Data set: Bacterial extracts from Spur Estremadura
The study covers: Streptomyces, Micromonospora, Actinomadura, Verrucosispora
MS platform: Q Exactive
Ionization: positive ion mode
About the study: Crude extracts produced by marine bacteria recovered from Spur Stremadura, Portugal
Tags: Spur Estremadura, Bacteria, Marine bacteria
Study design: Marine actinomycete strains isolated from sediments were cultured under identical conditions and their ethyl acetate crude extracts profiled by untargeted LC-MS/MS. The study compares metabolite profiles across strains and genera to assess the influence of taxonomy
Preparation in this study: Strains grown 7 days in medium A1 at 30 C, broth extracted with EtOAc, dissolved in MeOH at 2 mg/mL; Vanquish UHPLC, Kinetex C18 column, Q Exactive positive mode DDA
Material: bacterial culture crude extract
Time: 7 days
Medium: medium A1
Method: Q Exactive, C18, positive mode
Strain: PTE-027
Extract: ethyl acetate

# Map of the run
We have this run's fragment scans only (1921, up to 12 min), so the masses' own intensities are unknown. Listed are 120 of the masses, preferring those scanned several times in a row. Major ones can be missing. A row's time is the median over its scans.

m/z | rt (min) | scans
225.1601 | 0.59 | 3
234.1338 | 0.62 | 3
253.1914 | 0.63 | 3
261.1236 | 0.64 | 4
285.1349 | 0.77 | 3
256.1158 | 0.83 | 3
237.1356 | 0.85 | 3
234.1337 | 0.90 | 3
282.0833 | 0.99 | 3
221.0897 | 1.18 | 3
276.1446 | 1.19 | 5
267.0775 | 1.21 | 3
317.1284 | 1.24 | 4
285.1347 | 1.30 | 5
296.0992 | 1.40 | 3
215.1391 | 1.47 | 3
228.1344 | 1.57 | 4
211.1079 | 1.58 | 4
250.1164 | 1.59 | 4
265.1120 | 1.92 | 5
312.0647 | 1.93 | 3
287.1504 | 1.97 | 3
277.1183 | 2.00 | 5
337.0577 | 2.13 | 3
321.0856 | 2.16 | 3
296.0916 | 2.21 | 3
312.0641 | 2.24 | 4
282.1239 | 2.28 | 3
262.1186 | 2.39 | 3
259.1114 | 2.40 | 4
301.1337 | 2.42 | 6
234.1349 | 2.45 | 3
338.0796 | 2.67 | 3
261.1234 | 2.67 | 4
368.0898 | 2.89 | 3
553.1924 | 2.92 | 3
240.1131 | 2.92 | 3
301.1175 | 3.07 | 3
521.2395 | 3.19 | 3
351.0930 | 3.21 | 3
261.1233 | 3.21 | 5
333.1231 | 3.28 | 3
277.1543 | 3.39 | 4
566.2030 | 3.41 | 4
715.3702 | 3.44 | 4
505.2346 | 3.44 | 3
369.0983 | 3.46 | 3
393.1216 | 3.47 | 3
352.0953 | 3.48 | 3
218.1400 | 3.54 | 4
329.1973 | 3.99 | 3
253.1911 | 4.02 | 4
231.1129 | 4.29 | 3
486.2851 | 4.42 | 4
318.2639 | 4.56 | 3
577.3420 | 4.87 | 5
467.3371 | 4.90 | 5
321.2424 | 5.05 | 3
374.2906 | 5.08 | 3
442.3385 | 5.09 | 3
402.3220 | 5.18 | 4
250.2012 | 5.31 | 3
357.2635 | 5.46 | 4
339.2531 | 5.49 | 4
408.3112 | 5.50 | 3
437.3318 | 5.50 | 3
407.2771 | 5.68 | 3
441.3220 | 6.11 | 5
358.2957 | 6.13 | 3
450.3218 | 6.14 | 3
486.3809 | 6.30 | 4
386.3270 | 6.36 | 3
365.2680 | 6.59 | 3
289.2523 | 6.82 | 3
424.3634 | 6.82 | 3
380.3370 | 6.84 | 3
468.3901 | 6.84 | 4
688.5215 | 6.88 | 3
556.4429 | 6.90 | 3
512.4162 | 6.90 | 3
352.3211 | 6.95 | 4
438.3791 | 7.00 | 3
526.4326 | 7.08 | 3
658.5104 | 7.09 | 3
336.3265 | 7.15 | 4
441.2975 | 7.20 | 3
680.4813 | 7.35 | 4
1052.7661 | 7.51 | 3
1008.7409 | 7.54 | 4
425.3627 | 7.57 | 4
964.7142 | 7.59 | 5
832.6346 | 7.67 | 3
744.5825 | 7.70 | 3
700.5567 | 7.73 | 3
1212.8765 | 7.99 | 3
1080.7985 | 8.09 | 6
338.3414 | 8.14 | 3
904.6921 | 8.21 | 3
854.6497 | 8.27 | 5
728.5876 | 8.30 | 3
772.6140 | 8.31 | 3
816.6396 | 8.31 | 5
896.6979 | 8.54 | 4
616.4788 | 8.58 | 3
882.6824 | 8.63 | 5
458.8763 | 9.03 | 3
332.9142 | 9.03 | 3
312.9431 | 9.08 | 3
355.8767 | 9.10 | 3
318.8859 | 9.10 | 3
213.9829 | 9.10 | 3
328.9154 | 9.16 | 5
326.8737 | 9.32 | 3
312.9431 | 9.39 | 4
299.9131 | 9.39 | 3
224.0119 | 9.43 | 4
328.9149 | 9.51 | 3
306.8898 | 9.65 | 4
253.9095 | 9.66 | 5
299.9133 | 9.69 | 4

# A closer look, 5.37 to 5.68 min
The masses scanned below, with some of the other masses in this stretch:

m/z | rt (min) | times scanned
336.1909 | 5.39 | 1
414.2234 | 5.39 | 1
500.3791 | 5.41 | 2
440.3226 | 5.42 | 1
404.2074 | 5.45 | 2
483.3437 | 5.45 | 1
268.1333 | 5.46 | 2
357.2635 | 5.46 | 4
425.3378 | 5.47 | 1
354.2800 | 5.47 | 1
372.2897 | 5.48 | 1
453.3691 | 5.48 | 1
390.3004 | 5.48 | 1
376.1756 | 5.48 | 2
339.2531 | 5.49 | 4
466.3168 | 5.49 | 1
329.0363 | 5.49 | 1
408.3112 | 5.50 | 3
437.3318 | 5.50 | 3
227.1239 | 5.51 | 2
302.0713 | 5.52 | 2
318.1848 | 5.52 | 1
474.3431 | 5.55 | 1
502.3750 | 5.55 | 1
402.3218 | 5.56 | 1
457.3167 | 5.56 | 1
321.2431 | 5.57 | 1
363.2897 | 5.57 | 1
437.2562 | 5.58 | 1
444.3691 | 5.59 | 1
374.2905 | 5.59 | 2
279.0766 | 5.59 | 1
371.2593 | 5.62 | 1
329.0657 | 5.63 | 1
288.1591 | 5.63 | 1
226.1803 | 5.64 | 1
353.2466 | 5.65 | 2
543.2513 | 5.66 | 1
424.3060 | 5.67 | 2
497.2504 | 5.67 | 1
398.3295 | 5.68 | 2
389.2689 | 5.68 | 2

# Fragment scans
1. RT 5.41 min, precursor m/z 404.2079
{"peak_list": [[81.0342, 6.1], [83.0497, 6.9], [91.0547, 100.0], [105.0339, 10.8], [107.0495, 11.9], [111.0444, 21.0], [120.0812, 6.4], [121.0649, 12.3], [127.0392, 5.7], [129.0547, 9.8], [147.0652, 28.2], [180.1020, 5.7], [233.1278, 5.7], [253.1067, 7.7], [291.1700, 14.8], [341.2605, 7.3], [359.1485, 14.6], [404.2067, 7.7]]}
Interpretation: Tentative composition C22H30NO6+. Estimated probability 0.63.
Assigned peaks:
404.2067: C22H30NO6+ (precursor)
359.1485: C20H23O6+
253.1067: C13H17O5+
180.1020: C10H14NO2+
147.0652: C6H11O4+
129.0547: C6H9O3+
127.0392: C6H7O3+
121.0649: C8H9O+
111.0444: C6H7O2+
107.0495: C7H7O+
105.0339: C7H5O+
91.0547: C7H7+
83.0497: C5H7O+
81.0342: C5H5O+

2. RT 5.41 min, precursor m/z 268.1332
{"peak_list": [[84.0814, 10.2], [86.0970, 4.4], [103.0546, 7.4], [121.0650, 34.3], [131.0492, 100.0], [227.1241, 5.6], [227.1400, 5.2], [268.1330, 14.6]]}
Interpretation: Likely N-trans-cinnamoyltyramine, O=C(C=Cc1ccccc1)NCCc1ccc(O)cc1 (C17H17NO2, [M+H]+). Estimated probability 0.72.
Possible structures for C17H17NO2 [M+H]+ (probability):
N-trans-cinnamoyltyramine, O=C(C=Cc1ccccc1)NCCc1ccc(O)cc1: 0.72
none of these: 0.28
Assigned peaks:
268.1330: C17H18NO2+ (precursor)
131.0492: C9H7O+ (*C(=O)C=Cc1ccccc1)
121.0650: C8H9O+ (*CCc1ccc(O)cc1)
103.0546: C8H7+ (*C=Cc1ccccc1)
86.0970: C5H12N+
84.0814: C5H10N+

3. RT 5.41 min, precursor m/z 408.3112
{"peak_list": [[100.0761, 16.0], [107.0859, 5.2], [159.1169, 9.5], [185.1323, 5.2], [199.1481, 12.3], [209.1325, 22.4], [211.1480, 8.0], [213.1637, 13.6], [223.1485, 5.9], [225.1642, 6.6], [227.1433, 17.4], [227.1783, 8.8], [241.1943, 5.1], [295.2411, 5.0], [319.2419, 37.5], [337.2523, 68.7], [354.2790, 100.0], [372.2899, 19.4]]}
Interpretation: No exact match. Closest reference: glycocholic acid, CC(CCC(=O)NCC(=O)O)C1CCC2C3C(O)CC4CC(O)CCC4(C)C3CC(O)C12C ([M+H]+ 466.3163), shifted by -58.0055 (-C2H2O2). That gives C24H41NO4 ([M+H]+). The formula is firmer than the structure.
Assigned peaks:
372.2899: C24H38NO2+
354.2790: C24H36NO+
337.2523: C24H33O+
319.2419: C24H31+
295.2411: C22H31+
223.1485: C17H19+
213.1637: C16H21+
211.1480: C16H19+
209.1325: C16H17+
199.1481: C15H19+
185.1323: C14H17+
159.1169: C12H15+
107.0859: C8H11+
100.0761: C5H10NO+

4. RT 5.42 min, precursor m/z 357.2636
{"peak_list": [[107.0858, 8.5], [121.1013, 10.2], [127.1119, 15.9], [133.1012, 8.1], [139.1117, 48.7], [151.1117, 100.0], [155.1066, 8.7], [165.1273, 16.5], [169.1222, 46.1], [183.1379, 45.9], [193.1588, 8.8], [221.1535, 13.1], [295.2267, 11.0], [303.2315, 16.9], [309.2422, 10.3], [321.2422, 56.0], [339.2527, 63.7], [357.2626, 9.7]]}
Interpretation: Likely formula C20H36O5 ([M+H]+, ion C20H37O5+). Estimated probability 0.89.
Possible structures for C20H36O5 [M+H]+ (probability):
Lagochilin, CC1CCC2C(C)(CO)C(O)CCC2(C)C12CCC(CO)(CCO)O2: 0.09
CC(C)(O)C1CCC(C)(C2CCC(C3(C)CCC(C(C)(C)O)O3)O2)O1: 0.04
none of these: 0.87
Assigned peaks:
357.2626: C20H37O5+ (precursor)
339.2527: C20H35O4+
321.2422: C20H33O3+
309.2422: C19H33O3+
303.2315: C20H31O2+
295.2267: C18H31O3+
193.1588: C13H21O+
183.1379: C11H19O2+
169.1222: C10H17O2+
165.1273: C11H17O+
155.1066: C9H15O2+
151.1117: C10H15O+
139.1117: C9H15O+
133.1012: C10H13+
127.1119: C8H15O+
121.1013: C9H13+
107.0858: C8H11+

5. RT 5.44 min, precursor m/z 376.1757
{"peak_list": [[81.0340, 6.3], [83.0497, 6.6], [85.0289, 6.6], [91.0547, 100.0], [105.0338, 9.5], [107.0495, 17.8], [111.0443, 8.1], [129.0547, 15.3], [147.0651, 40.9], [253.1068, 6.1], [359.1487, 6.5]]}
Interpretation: Likely formula C20H22O6 ([M+NH4]+, ion C20H26NO6+). Estimated probability 0.99.
Possible structures for C20H22O6 [M+NH4]+ (probability):
OCC(O)C1OC(c2ccccc2)OC2COC(c3ccccc3)OC21: 0.15
OCC1OC(c2ccccc2)OC2C(CO)OC(c3ccccc3)OC12: 0.09
OCC1OC(c2ccccc2)OCC(O)C2OC(c3ccccc3)OC12: 0.06
OC1COC(c2ccccc2)OCC2OC(c3ccccc3)OC2C1O: 0.05
OC1COC(c2ccccc2)OC(C2COC(c3ccccc3)O2)C1O: 0.05
none of these: 0.60
Assigned peaks:
359.1487: C20H23O6+
253.1068: C13H17O5+
147.0651: C6H11O4+
129.0547: C6H9O3+
111.0443: C6H7O2+
107.0495: C7H7O+
105.0338: C7H5O+
91.0547: C7H7+
85.0289: C4H5O2+
83.0497: C5H7O+
81.0340: C5H5O+

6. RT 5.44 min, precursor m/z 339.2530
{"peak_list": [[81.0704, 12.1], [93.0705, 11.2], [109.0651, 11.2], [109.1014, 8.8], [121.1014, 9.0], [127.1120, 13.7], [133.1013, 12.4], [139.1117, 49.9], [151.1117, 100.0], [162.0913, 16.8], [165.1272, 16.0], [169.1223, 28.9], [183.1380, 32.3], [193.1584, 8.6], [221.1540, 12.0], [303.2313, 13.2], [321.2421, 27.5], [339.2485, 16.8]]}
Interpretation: Comes out with scan 4, and together they fit one molecule, C20H36O5, as [M+H]+ there and [M+H-H2O]+ here. The ion is then C20H35O4+.
Assigned peaks:
321.2421: C20H33O3+
303.2313: C20H31O2+
221.1540: C14H21O2+
193.1584: C13H21O+
183.1380: C11H19O2+
169.1223: C10H17O2+
165.1272: C11H17O+
151.1117: C10H15O+
139.1117: C9H15O+
133.1013: C10H13+
127.1120: C8H15O+
121.1014: C9H13+
109.1014: C8H13+
109.0651: C7H9O+
93.0705: C7H9+
81.0704: C6H9+

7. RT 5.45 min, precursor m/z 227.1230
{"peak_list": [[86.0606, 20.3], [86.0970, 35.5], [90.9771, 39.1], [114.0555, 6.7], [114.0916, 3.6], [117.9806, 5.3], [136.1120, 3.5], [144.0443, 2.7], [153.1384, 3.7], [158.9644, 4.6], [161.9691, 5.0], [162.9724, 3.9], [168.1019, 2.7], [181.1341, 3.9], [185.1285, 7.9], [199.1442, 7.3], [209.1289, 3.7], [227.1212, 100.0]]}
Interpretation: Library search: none. No confident formula. Low-mass fragments fit 153.1384 C9H17N2+, 136.1120 C9H14N+, 114.0916 C6H12NO+, 86.0970 C5H12N+, 86.0606 C4H8NO+.

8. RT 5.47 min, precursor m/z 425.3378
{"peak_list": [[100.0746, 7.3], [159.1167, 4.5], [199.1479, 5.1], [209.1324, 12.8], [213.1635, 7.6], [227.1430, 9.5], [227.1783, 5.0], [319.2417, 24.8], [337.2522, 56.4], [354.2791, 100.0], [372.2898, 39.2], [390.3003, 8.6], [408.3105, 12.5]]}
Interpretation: Elutes with scan 3, and together they fit one molecule, C24H41NO4, as [M+H]+ there and [M+NH4]+ here. Tentatively CC(CCC(N)=O)C1CCC2C3C(O)CC4CC(O)CCC4(C)C3CC(O)C12C (C24H41NO4, [M+NH4]+). Estimated probability 0.57.
Possible structures for C24H41NO4 [M+NH4]+ (probability):
CC(CCC(N)=O)C1CCC2C3C(O)CC4CC(O)CCC4(C)C3CC(O)C12C: 0.57
none of these: 0.43
Assigned peaks:
408.3105: C24H42NO4+
390.3003: C24H40NO3+
372.2898: C24H38NO2+
354.2791: C24H36NO+
227.1783: C17H23+
227.1430: C16H19O+
213.1635: C16H21+
209.1324: C16H17+
199.1479: C15H19+
159.1167: C12H15+

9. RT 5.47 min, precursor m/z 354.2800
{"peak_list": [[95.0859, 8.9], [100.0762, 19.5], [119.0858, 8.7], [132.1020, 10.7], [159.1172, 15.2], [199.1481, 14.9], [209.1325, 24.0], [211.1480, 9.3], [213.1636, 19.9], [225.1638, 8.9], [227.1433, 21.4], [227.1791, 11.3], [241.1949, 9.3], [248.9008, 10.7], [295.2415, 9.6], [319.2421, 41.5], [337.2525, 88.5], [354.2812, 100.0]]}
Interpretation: Tentatively CC(CCC(N)=O)C1CCC2=C3CCC4CC(O)CCC4(C)C3CC(O)C21C (C24H39NO3, [M+H-2H2O]+). Estimated probability 0.66. Likely class: Steroids and steroid derivatives.
Possible structures for C24H39NO3 [M+H-2H2O]+ (probability):
CC(CCC(N)=O)C1CCC2=C3CCC4CC(O)CCC4(C)C3CC(O)C21C: 0.66
CC(CCC(N)=O)C1CCC2C3C(=O)CC4CC(O)CCC4(C)C3CCC12C: 0.04
none of these: 0.30
Assigned peaks:
354.2812: C24H36NO+ (precursor)
337.2525: C24H33O+
319.2421: C24H31+
295.2415: C22H31+
241.1949: C18H25+
227.1791: C17H23+
227.1433: C16H19O+
225.1638: C17H21+
213.1636: C16H21+
211.1480: C16H19+
209.1325: C16H17+
199.1481: C15H19+
159.1172: C12H15+
119.0858: C9H11+
100.0762: C5H10NO+
95.0859: C7H11+

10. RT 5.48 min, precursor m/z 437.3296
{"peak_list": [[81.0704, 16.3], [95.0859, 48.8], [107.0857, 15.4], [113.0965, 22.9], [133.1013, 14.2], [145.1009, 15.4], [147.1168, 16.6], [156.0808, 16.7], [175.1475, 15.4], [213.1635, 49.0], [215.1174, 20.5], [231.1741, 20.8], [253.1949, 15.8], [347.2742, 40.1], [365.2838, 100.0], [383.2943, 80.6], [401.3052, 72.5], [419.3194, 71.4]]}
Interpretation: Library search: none. No confident formula. Precursor loses H2O to 419.3194. Low-mass fragments fit 156.0808 C11H10N+, 147.1168 C11H15+, 145.1009 C11H13+, 133.1013 C10H13+, 113.0965 C7H13O+, 107.0857 C8H11+, 95.0859 C7H11+, 81.0704 C6H9+.

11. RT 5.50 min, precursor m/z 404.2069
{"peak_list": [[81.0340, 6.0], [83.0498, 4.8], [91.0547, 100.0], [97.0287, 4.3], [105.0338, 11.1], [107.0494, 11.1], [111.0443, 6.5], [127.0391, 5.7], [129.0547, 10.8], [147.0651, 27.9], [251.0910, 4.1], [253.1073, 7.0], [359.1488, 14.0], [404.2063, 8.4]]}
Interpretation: Ion formula C22H30NO6+; adduct and structure open. Estimated probability 0.94.
Assigned peaks:
404.2063: C22H30NO6+ (precursor)
359.1488: C20H23O6+
253.1073: C13H17O5+
251.0910: C13H15O5+
147.0651: C6H11O4+
129.0547: C6H9O3+
127.0391: C6H7O3+
111.0443: C6H7O2+
107.0494: C7H7O+
105.0338: C7H5O+
97.0287: C5H5O2+
91.0547: C7H7+
83.0498: C5H7O+
81.0340: C5H5O+

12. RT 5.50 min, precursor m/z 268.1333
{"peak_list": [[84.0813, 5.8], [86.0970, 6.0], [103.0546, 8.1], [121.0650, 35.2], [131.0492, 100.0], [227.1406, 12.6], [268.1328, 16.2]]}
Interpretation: Ion formula C17H18NO2+; adduct and structure open. Estimated probability 1.00.
Assigned peaks:
268.1328: C17H18NO2+ (precursor)
131.0492: C9H7O+
121.0650: C8H9O+
103.0546: C8H7+
86.0970: C5H12N+
84.0813: C5H10N+

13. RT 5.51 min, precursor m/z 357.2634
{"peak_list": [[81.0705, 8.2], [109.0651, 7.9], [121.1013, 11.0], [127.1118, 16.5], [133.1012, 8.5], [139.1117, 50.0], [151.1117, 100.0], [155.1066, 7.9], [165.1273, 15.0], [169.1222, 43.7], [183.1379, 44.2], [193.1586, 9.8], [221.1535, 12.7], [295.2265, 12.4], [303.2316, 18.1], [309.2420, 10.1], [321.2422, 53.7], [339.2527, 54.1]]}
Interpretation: Likely formula C20H36O5 ([M+H]+, ion C20H37O5+). Estimated probability 0.89.
Possible structures for C20H36O5 [M+H]+ (probability):
Lagochilin, CC1CCC2C(C)(CO)C(O)CCC2(C)C12CCC(CO)(CCO)O2: 0.09
CC(C)(O)C1CCC(C)(C2CCC(C3(C)CCC(C(C)(C)O)O3)O2)O1: 0.04
none of these: 0.87
Assigned peaks:
339.2527: C20H35O4+
321.2422: C20H33O3+
309.2420: C19H33O3+
303.2316: C20H31O2+
295.2265: C18H31O3+
193.1586: C13H21O+
183.1379: C11H19O2+
169.1222: C10H17O2+
165.1273: C11H17O+
155.1066: C9H15O2+
151.1117: C10H15O+
139.1117: C9H15O+
133.1012: C10H13+
127.1118: C8H15O+
121.1013: C9H13+
109.0651: C7H9O+
81.0705: C6H9+

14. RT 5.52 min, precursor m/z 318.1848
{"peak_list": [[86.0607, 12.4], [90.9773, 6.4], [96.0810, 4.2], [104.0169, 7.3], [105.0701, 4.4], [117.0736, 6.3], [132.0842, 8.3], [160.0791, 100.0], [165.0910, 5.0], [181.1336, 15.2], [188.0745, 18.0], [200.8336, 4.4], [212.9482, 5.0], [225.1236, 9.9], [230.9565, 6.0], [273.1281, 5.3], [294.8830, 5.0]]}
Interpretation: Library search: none. Tentative formulas, best first: C14H28N3O3S+ 0.66. If right, neutral C14H27N3O3S, [M+H]+. If C14H28N3O3S+: peaks explained: 273.1281 C12H21N2O3S+, 225.1236 C11H17N2O3+, 188.0745 C8H14NO2S+, 181.1336 C10H17N2O+, 165.0910 C10H13O2+, 160.0791 C7H14NOS+, 132.0842 C6H14NS+, 117.0736 C6H13S+, 105.0701 C8H9+, 104.0169 C3H6NOS+, 96.0810 C6H10N+, 86.0607 C4H8NO+.

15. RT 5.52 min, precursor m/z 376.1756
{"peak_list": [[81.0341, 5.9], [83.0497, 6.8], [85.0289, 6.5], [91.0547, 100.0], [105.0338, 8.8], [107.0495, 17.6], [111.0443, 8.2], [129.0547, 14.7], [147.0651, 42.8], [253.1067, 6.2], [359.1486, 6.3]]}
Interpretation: Likely formula C20H22O6 ([M+NH4]+, ion C20H26NO6+). Estimated probability 0.98.
Possible structures for C20H22O6 [M+NH4]+ (probability):
OCC(O)C1OC(c2ccccc2)OC2COC(c3ccccc3)OC21: 0.15
OCC1OC(c2ccccc2)OC2C(CO)OC(c3ccccc3)OC12: 0.09
OCC1OC(c2ccccc2)OCC(O)C2OC(c3ccccc3)OC12: 0.06
OC1COC(c2ccccc2)OCC2OC(c3ccccc3)OC2C1O: 0.05
OC1COC(c2ccccc2)OC(C2COC(c3ccccc3)O2)C1O: 0.05
none of these: 0.60
Assigned peaks:
359.1486: C20H23O6+
253.1067: C13H17O5+
147.0651: C6H11O4+
129.0547: C6H9O3+
111.0443: C6H7O2+
107.0495: C7H7O+
105.0338: C7H5O+
91.0547: C7H7+
85.0289: C4H5O2+
83.0497: C5H7O+
81.0341: C5H5O+

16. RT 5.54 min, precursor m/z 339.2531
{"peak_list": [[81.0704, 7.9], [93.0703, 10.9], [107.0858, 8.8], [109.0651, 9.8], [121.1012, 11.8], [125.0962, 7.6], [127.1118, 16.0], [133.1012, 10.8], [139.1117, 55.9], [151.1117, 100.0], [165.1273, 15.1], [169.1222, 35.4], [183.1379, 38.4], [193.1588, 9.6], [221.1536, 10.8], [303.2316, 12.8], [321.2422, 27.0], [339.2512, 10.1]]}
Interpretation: Elutes with scan 4, and the two masses fit one molecule, C20H36O5, as [M+H]+ there and [M+H-H2O]+ here. That would make the ion C20H35O4+.
Assigned peaks:
339.2512: C20H35O4+ (precursor)
321.2422: C20H33O3+
303.2316: C20H31O2+
221.1536: C14H21O2+
193.1588: C13H21O+
183.1379: C11H19O2+
169.1222: C10H17O2+
165.1273: C11H17O+
151.1117: C10H15O+
139.1117: C9H15O+
133.1012: C10H13+
127.1118: C8H15O+
125.0962: C8H13O+
121.1012: C9H13+
109.0651: C7H9O+
107.0858: C8H11+
93.0703: C7H9+
81.0704: C6H9+

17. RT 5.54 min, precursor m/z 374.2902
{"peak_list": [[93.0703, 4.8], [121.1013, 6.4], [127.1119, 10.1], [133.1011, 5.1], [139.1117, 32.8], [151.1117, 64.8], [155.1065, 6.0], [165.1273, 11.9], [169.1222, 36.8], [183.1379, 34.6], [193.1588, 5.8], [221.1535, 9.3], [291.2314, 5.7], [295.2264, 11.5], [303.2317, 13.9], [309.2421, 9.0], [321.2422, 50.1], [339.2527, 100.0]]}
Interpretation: Ion formula C20H40NO5+; adduct and structure open. Estimated probability 0.99.
Assigned peaks:
339.2527: C20H35O4+
321.2422: C20H33O3+
309.2421: C19H33O3+
303.2317: C20H31O2+
295.2264: C18H31O3+
291.2314: C19H31O2+
193.1588: C13H21O+
183.1379: C11H19O2+
169.1222: C10H17O2+
165.1273: C11H17O+
155.1065: C9H15O2+
151.1117: C10H15O+
139.1117: C9H15O+
133.1011: C10H13+
127.1119: C8H15O+
121.1013: C9H13+
93.0703: C7H9+

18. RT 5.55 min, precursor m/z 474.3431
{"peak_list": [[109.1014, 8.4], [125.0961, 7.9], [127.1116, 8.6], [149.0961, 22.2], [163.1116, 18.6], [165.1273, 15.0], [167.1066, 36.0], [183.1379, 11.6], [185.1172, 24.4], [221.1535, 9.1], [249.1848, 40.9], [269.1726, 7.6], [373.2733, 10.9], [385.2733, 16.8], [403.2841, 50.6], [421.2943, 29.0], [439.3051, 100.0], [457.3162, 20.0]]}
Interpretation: Likely formula C25H44O7 ([M+NH4]+, ion C25H48NO7+). Estimated probability 0.96.
Assigned peaks:
457.3162: C25H45O7+
439.3051: C25H43O6+
421.2943: C25H41O5+
403.2841: C25H39O4+
385.2733: C25H37O3+
373.2733: C24H37O3+
249.1848: C16H25O2+
221.1535: C14H21O2+
185.1172: C10H17O3+
183.1379: C11H19O2+
167.1066: C10H15O2+
165.1273: C11H17O+
163.1116: C11H15O+
149.0961: C10H13O+
127.1116: C8H15O+
125.0961: C8H13O+
109.1014: C8H13+

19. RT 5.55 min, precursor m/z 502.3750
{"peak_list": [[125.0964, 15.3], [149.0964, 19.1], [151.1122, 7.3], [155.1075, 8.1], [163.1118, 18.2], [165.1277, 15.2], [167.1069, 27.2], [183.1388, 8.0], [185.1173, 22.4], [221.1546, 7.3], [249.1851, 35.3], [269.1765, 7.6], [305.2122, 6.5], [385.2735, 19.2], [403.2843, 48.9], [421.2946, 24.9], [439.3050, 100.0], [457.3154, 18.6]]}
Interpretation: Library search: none. Tentative formulas, best first: C27H52NO7+ 0.74. If C27H52NO7+: fragments: 457.3154 C25H45O7+, 439.3050 C25H43O6+, 421.2946 C25H41O5+, 403.2843 C25H39O4+, 385.2735 C25H37O3+, 249.1851 C16H25O2+, 221.1546 C14H21O2+, 185.1173 C10H17O3+, 183.1388 C11H19O2+, 167.1069 C10H15O2+, 165.1277 C11H17O+, 163.1118 C11H15O+, 155.1075 C9H15O2+, 151.1122 C10H15O+, 149.0964 C10H13O+, 125.0964 C8H13O+. Precursor loses C2H7N to 457.3154.

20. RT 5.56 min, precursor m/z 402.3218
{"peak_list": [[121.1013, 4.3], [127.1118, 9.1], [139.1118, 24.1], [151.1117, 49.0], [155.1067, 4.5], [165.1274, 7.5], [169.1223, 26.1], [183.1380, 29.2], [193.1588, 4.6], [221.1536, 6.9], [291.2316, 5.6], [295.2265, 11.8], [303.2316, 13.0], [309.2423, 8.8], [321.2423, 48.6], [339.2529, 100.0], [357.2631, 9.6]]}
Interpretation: Ion formula C22H44NO5+; adduct and structure open. Estimated probability 0.98.
Assigned peaks:
357.2631: C20H37O5+
339.2529: C20H35O4+
321.2423: C20H33O3+
309.2423: C19H33O3+
303.2316: C20H31O2+
291.2316: C19H31O2+
221.1536: C14H21O2+
193.1588: C13H21O+
183.1380: C11H19O2+
169.1223: C10H17O2+
165.1274: C11H17O+
155.1067: C9H15O2+
151.1117: C10H15O+
139.1118: C9H15O+
127.1118: C8H15O+
121.1013: C9H13+

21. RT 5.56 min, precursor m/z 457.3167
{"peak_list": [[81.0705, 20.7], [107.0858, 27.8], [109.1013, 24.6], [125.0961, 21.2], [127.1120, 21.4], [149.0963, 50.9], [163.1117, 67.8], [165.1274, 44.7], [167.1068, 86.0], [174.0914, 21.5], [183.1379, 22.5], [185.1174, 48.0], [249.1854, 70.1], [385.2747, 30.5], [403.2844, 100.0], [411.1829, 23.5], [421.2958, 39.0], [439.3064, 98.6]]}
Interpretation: Comes out with scan 18, and together they fit one molecule, C25H44O7, as [M+NH4]+ there and [M+H]+ here. The ion is then C25H45O7+.
Assigned peaks:
439.3064: C25H43O6+
421.2958: C25H41O5+
403.2844: C25H39O4+
385.2747: C25H37O3+
249.1854: C16H25O2+
185.1174: C10H17O3+
183.1379: C11H19O2+
167.1068: C10H15O2+
165.1274: C11H17O+
163.1117: C11H15O+
149.0963: C10H13O+
127.1120: C8H15O+
125.0961: C8H13O+
109.1013: C8H13+
107.0858: C8H11+
81.0705: C6H9+

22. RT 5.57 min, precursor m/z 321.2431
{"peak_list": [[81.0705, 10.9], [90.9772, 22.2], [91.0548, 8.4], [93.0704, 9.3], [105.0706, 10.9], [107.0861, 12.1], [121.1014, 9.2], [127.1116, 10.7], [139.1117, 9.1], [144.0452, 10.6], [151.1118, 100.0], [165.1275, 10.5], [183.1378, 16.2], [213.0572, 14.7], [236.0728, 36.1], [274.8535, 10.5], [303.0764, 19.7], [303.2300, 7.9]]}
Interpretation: Ion formula C20H33O3+; adduct and structure open. Estimated probability 0.99.
Assigned peaks:
183.1378: C11H19O2+
165.1275: C11H17O+
151.1118: C10H15O+
139.1117: C9H15O+
127.1116: C8H15O+
121.1014: C9H13+
107.0861: C8H11+
105.0706: C8H9+
93.0704: C7H9+
91.0548: C7H7+
81.0705: C6H9+

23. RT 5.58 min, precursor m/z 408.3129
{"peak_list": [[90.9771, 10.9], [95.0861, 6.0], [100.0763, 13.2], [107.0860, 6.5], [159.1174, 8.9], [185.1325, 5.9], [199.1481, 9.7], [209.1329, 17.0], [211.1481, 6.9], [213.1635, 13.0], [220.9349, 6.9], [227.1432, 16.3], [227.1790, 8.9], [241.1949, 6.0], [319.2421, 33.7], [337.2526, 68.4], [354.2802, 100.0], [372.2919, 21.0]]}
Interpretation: Elutes with scan 8, and the two masses fit one molecule, C24H41NO4, as [M+NH4]+ there and [M+H]+ here. So this ion is probably C24H42NO4+.
Assigned peaks:
354.2802: C24H36NO+
337.2526: C24H33O+
319.2421: C24H31+
213.1635: C16H21+
211.1481: C16H19+
209.1329: C16H17+
199.1481: C15H19+
185.1325: C14H17+
159.1174: C12H15+
107.0860: C8H11+
100.0763: C5H10NO+

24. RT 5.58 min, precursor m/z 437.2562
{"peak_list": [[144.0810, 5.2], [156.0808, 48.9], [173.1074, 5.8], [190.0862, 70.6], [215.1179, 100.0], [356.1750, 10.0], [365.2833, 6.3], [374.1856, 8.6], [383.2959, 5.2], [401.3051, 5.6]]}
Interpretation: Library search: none. No confident formula. Low-mass fragments fit 173.1074 C11H13N2+, 156.0808 C11H10N+, 144.0810 C10H10N+.

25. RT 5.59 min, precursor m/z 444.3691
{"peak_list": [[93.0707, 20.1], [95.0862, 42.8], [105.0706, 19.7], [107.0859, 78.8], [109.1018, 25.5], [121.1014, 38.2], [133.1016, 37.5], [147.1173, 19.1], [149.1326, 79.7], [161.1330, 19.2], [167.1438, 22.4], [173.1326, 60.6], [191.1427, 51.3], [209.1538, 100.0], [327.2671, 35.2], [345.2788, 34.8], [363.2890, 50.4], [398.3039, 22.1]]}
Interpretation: Precursor ion composition C25H50NO5+; no structure assigned.
Assigned peaks:
363.2890: C23H39O3+
345.2788: C23H37O2+
327.2671: C23H35O+
209.1538: C13H21O2+
191.1427: C13H19O+
173.1326: C13H17+
167.1438: C11H19O+
161.1330: C12H17+
149.1326: C11H17+
147.1173: C11H15+
133.1016: C10H13+
121.1014: C9H13+
109.1018: C8H13+
107.0859: C8H11+
105.0706: C8H9+
95.0862: C7H11+
93.0707: C7H9+

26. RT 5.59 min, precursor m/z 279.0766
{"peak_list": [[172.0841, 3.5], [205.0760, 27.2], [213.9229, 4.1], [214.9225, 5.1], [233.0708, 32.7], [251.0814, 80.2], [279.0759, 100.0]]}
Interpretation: Likely formula C16H10N2O3 ([M+H]+, ion C16H11N2O3+). Estimated probability 0.96.
Possible structures for C16H10N2O3 [M+H]+ (probability):
1-(furan-3-yl)-9H-pyrido[3,4-b]indole-3-carboxylic acid, O=C(O)c1cc2c([nH]c3ccccc32)c(-c2ccoc2)n1: 0.24
Dehydroxymethylflazine, O=C(O)c1cc2c([nH]c3ccccc32)c(-c2ccco2)n1: 0.23
O=C(O)C(=O)c1c[nH]c2c1ccc1c3ccccc3[nH]c12: 0.04
11-oxo-5,10-dihydroindolo[3,2-b]quinoline-9-carboxylic acid, O=C(O)c1cccc2c1[nH]c1c(=O)c3ccccc3[nH]c12: 0.03
none of these: 0.46
Assigned peaks:
279.0759: C16H11N2O3+ (precursor)
251.0814: C15H11N2O2+
233.0708: C15H9N2O+
205.0760: C14H9N2+

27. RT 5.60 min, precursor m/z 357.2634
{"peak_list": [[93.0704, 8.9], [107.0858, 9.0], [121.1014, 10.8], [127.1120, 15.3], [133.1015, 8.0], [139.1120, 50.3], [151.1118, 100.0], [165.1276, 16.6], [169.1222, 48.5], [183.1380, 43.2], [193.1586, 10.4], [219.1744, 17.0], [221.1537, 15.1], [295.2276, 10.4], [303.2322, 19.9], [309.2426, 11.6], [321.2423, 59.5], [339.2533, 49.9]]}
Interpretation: Likely formula C20H36O5 ([M+H]+, ion C20H37O5+). Estimated probability 0.89.
Possible structures for C20H36O5 [M+H]+ (probability):
Lagochilin, CC1CCC2C(C)(CO)C(O)CCC2(C)C12CCC(CO)(CCO)O2: 0.09
CC(C)(O)C1CCC(C)(C2CCC(C3(C)CCC(C(C)(C)O)O3)O2)O1: 0.04
none of these: 0.87
Assigned peaks:
339.2533: C20H35O4+
321.2423: C20H33O3+
309.2426: C19H33O3+
303.2322: C20H31O2+
295.2276: C18H31O3+
193.1586: C13H21O+
183.1380: C11H19O2+
169.1222: C10H17O2+
165.1276: C11H17O+
151.1118: C10H15O+
139.1120: C9H15O+
133.1015: C10H13+
127.1120: C8H15O+
121.1014: C9H13+
107.0858: C8H11+
93.0704: C7H9+

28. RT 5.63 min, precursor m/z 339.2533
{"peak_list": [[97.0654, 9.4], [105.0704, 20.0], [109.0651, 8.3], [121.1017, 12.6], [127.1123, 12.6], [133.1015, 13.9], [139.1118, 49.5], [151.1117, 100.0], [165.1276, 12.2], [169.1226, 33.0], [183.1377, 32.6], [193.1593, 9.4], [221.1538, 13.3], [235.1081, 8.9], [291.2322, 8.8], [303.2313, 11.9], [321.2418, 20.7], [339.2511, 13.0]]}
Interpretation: This mass peaks at the same time as that of scan 4, and together they fit one molecule, C20H36O5, as [M+H]+ there and [M+H-H2O]+ here. The ion is then C20H35O4+.
Assigned peaks:
339.2511: C20H35O4+ (precursor)
321.2418: C20H33O3+
303.2313: C20H31O2+
291.2322: C19H31O2+
221.1538: C14H21O2+
193.1593: C13H21O+
183.1377: C11H19O2+
169.1226: C10H17O2+
165.1276: C11H17O+
151.1117: C10H15O+
139.1118: C9H15O+
133.1015: C10H13+
127.1123: C8H15O+
121.1017: C9H13+
109.0651: C7H9O+
105.0704: C8H9+
97.0654: C6H9O+

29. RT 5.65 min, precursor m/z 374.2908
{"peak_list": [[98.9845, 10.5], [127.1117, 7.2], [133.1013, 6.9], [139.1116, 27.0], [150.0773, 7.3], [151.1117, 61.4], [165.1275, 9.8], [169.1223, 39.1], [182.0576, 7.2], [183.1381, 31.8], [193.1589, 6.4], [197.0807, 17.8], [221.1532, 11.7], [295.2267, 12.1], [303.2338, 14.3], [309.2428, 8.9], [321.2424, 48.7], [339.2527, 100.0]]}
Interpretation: Likely formula C20H36O5 ([M+NH4]+, ion C20H40NO5+). Estimated probability 0.98.
Assigned peaks:
339.2527: C20H35O4+
321.2424: C20H33O3+
309.2428: C19H33O3+
295.2267: C18H31O3+
197.0807: C10H13O4+
193.1589: C13H21O+
183.1381: C11H19O2+
169.1223: C10H17O2+
165.1275: C11H17O+
151.1117: C10H15O+
139.1116: C9H15O+
133.1013: C10H13+
127.1117: C8H15O+

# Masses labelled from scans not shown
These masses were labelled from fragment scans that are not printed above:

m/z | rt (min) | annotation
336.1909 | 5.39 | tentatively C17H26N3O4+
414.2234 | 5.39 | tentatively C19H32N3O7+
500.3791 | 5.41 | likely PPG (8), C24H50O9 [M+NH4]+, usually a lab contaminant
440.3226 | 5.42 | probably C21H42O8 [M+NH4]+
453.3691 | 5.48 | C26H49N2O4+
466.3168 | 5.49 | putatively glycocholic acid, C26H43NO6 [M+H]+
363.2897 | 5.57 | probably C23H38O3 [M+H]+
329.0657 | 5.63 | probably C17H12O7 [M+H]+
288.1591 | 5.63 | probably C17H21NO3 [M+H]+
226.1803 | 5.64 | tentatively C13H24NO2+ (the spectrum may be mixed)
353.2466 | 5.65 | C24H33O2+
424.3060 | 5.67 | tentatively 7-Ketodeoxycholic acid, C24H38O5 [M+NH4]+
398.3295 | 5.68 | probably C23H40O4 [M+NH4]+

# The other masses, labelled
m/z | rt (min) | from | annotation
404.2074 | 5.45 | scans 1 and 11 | tentatively C22H30NO6+
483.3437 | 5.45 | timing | probably [M+NH4]+ of the molecule that gives 466.3168 (putatively glycocholic acid)
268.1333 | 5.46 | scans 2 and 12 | likely N-trans-cinnamoyltyramine, C17H17NO2 [M+H]+
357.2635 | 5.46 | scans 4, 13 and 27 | probably C20H36O5 [M+H]+
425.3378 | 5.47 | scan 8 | tentatively CC(CCC(N)=O)C1CCC2C3C(O)CC4CC(O)CCC4(C)C3CC(O)C12C, C24H41NO4 [M+NH4]+
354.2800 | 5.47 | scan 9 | tentatively CC(CCC(N)=O)C1CCC2=C3CCC4CC(O)CCC4(C)C3CC(O)C21C, C24H39NO3 [M+H-2H2O]+
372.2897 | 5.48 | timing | probably [M+H-2H2O]+ of the molecule that gives 425.3378 (C24H41NO4)
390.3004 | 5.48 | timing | probably [M+H-H2O]+ of the molecule that gives 425.3378 (C24H41NO4)
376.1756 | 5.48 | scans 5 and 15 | probably C20H22O6 [M+NH4]+
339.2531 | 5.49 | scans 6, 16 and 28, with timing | probably [M+H-H2O]+ of the molecule that gives 357.2635 (C20H36O5)
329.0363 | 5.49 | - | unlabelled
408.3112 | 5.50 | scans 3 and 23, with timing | probably [M+H]+ of the molecule that gives 425.3378 (C24H41NO4)
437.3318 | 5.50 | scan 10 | unlabelled
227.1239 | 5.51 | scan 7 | unlabelled
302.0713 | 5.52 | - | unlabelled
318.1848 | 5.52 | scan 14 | unlabelled
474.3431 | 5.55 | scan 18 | probably C25H44O7 [M+NH4]+
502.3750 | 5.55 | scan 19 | unlabelled
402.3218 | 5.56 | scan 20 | C22H44NO5+
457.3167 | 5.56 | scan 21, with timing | probably [M+H]+ of the molecule that gives 474.3431 (C25H44O7)
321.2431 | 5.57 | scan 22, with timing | probably [M+H-2H2O]+ of the molecule that gives 374.2905 (C20H36O5)
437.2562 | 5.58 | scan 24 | unlabelled
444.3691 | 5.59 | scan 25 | C25H50NO5+
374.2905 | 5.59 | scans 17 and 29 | probably C20H36O5 [M+NH4]+
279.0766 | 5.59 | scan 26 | probably C16H10N2O3 [M+H]+
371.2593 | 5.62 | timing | probably [M+H-2H2O]+ of the molecule that gives 424.3060 (tentatively 7-Ketodeoxycholic acid)
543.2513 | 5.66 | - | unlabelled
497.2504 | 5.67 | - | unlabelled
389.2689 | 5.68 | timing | probably [M+H-H2O]+ of the molecule that gives 424.3060 (tentatively 7-Ketodeoxycholic acid)

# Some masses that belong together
- At 5.46 min, 2 masses probably come from one molecule, C20H36O5: 357.2635 [M+H]+ and 339.2531 [M+H-H2O]+.
- At 5.47 min, 4 masses probably come from one molecule, tentatively CC(CCC(N)=O)C1CCC2C3C(O)CC4CC(O)CCC4(C)C3CC(O)C12C (C24H41NO4): 425.3378 [M+NH4]+, 408.3112 [M+H]+, 390.3004 [M+H-H2O]+ and 372.2897 [M+H-2H2O]+.
- At 5.49 min, 2 masses probably come from one molecule, putatively glycocholic acid (C26H43NO6): 466.3168 [M+H]+ and 483.3437 [M+NH4]+.
- At 5.55 min, 2 masses probably come from one molecule, C25H44O7: 474.3431 [M+NH4]+ and 457.3167 [M+H]+.
- At 5.59 min, 2 masses probably come from one molecule, C20H36O5: 374.2905 [M+NH4]+ and 321.2431 [M+H-2H2O]+.
- At 5.67 min, 3 masses probably come from one molecule, tentatively 7-Ketodeoxycholic acid (C24H38O5): 424.3060 [M+NH4]+, 389.2689 [M+H-H2O]+ and 371.2593 [M+H-2H2O]+.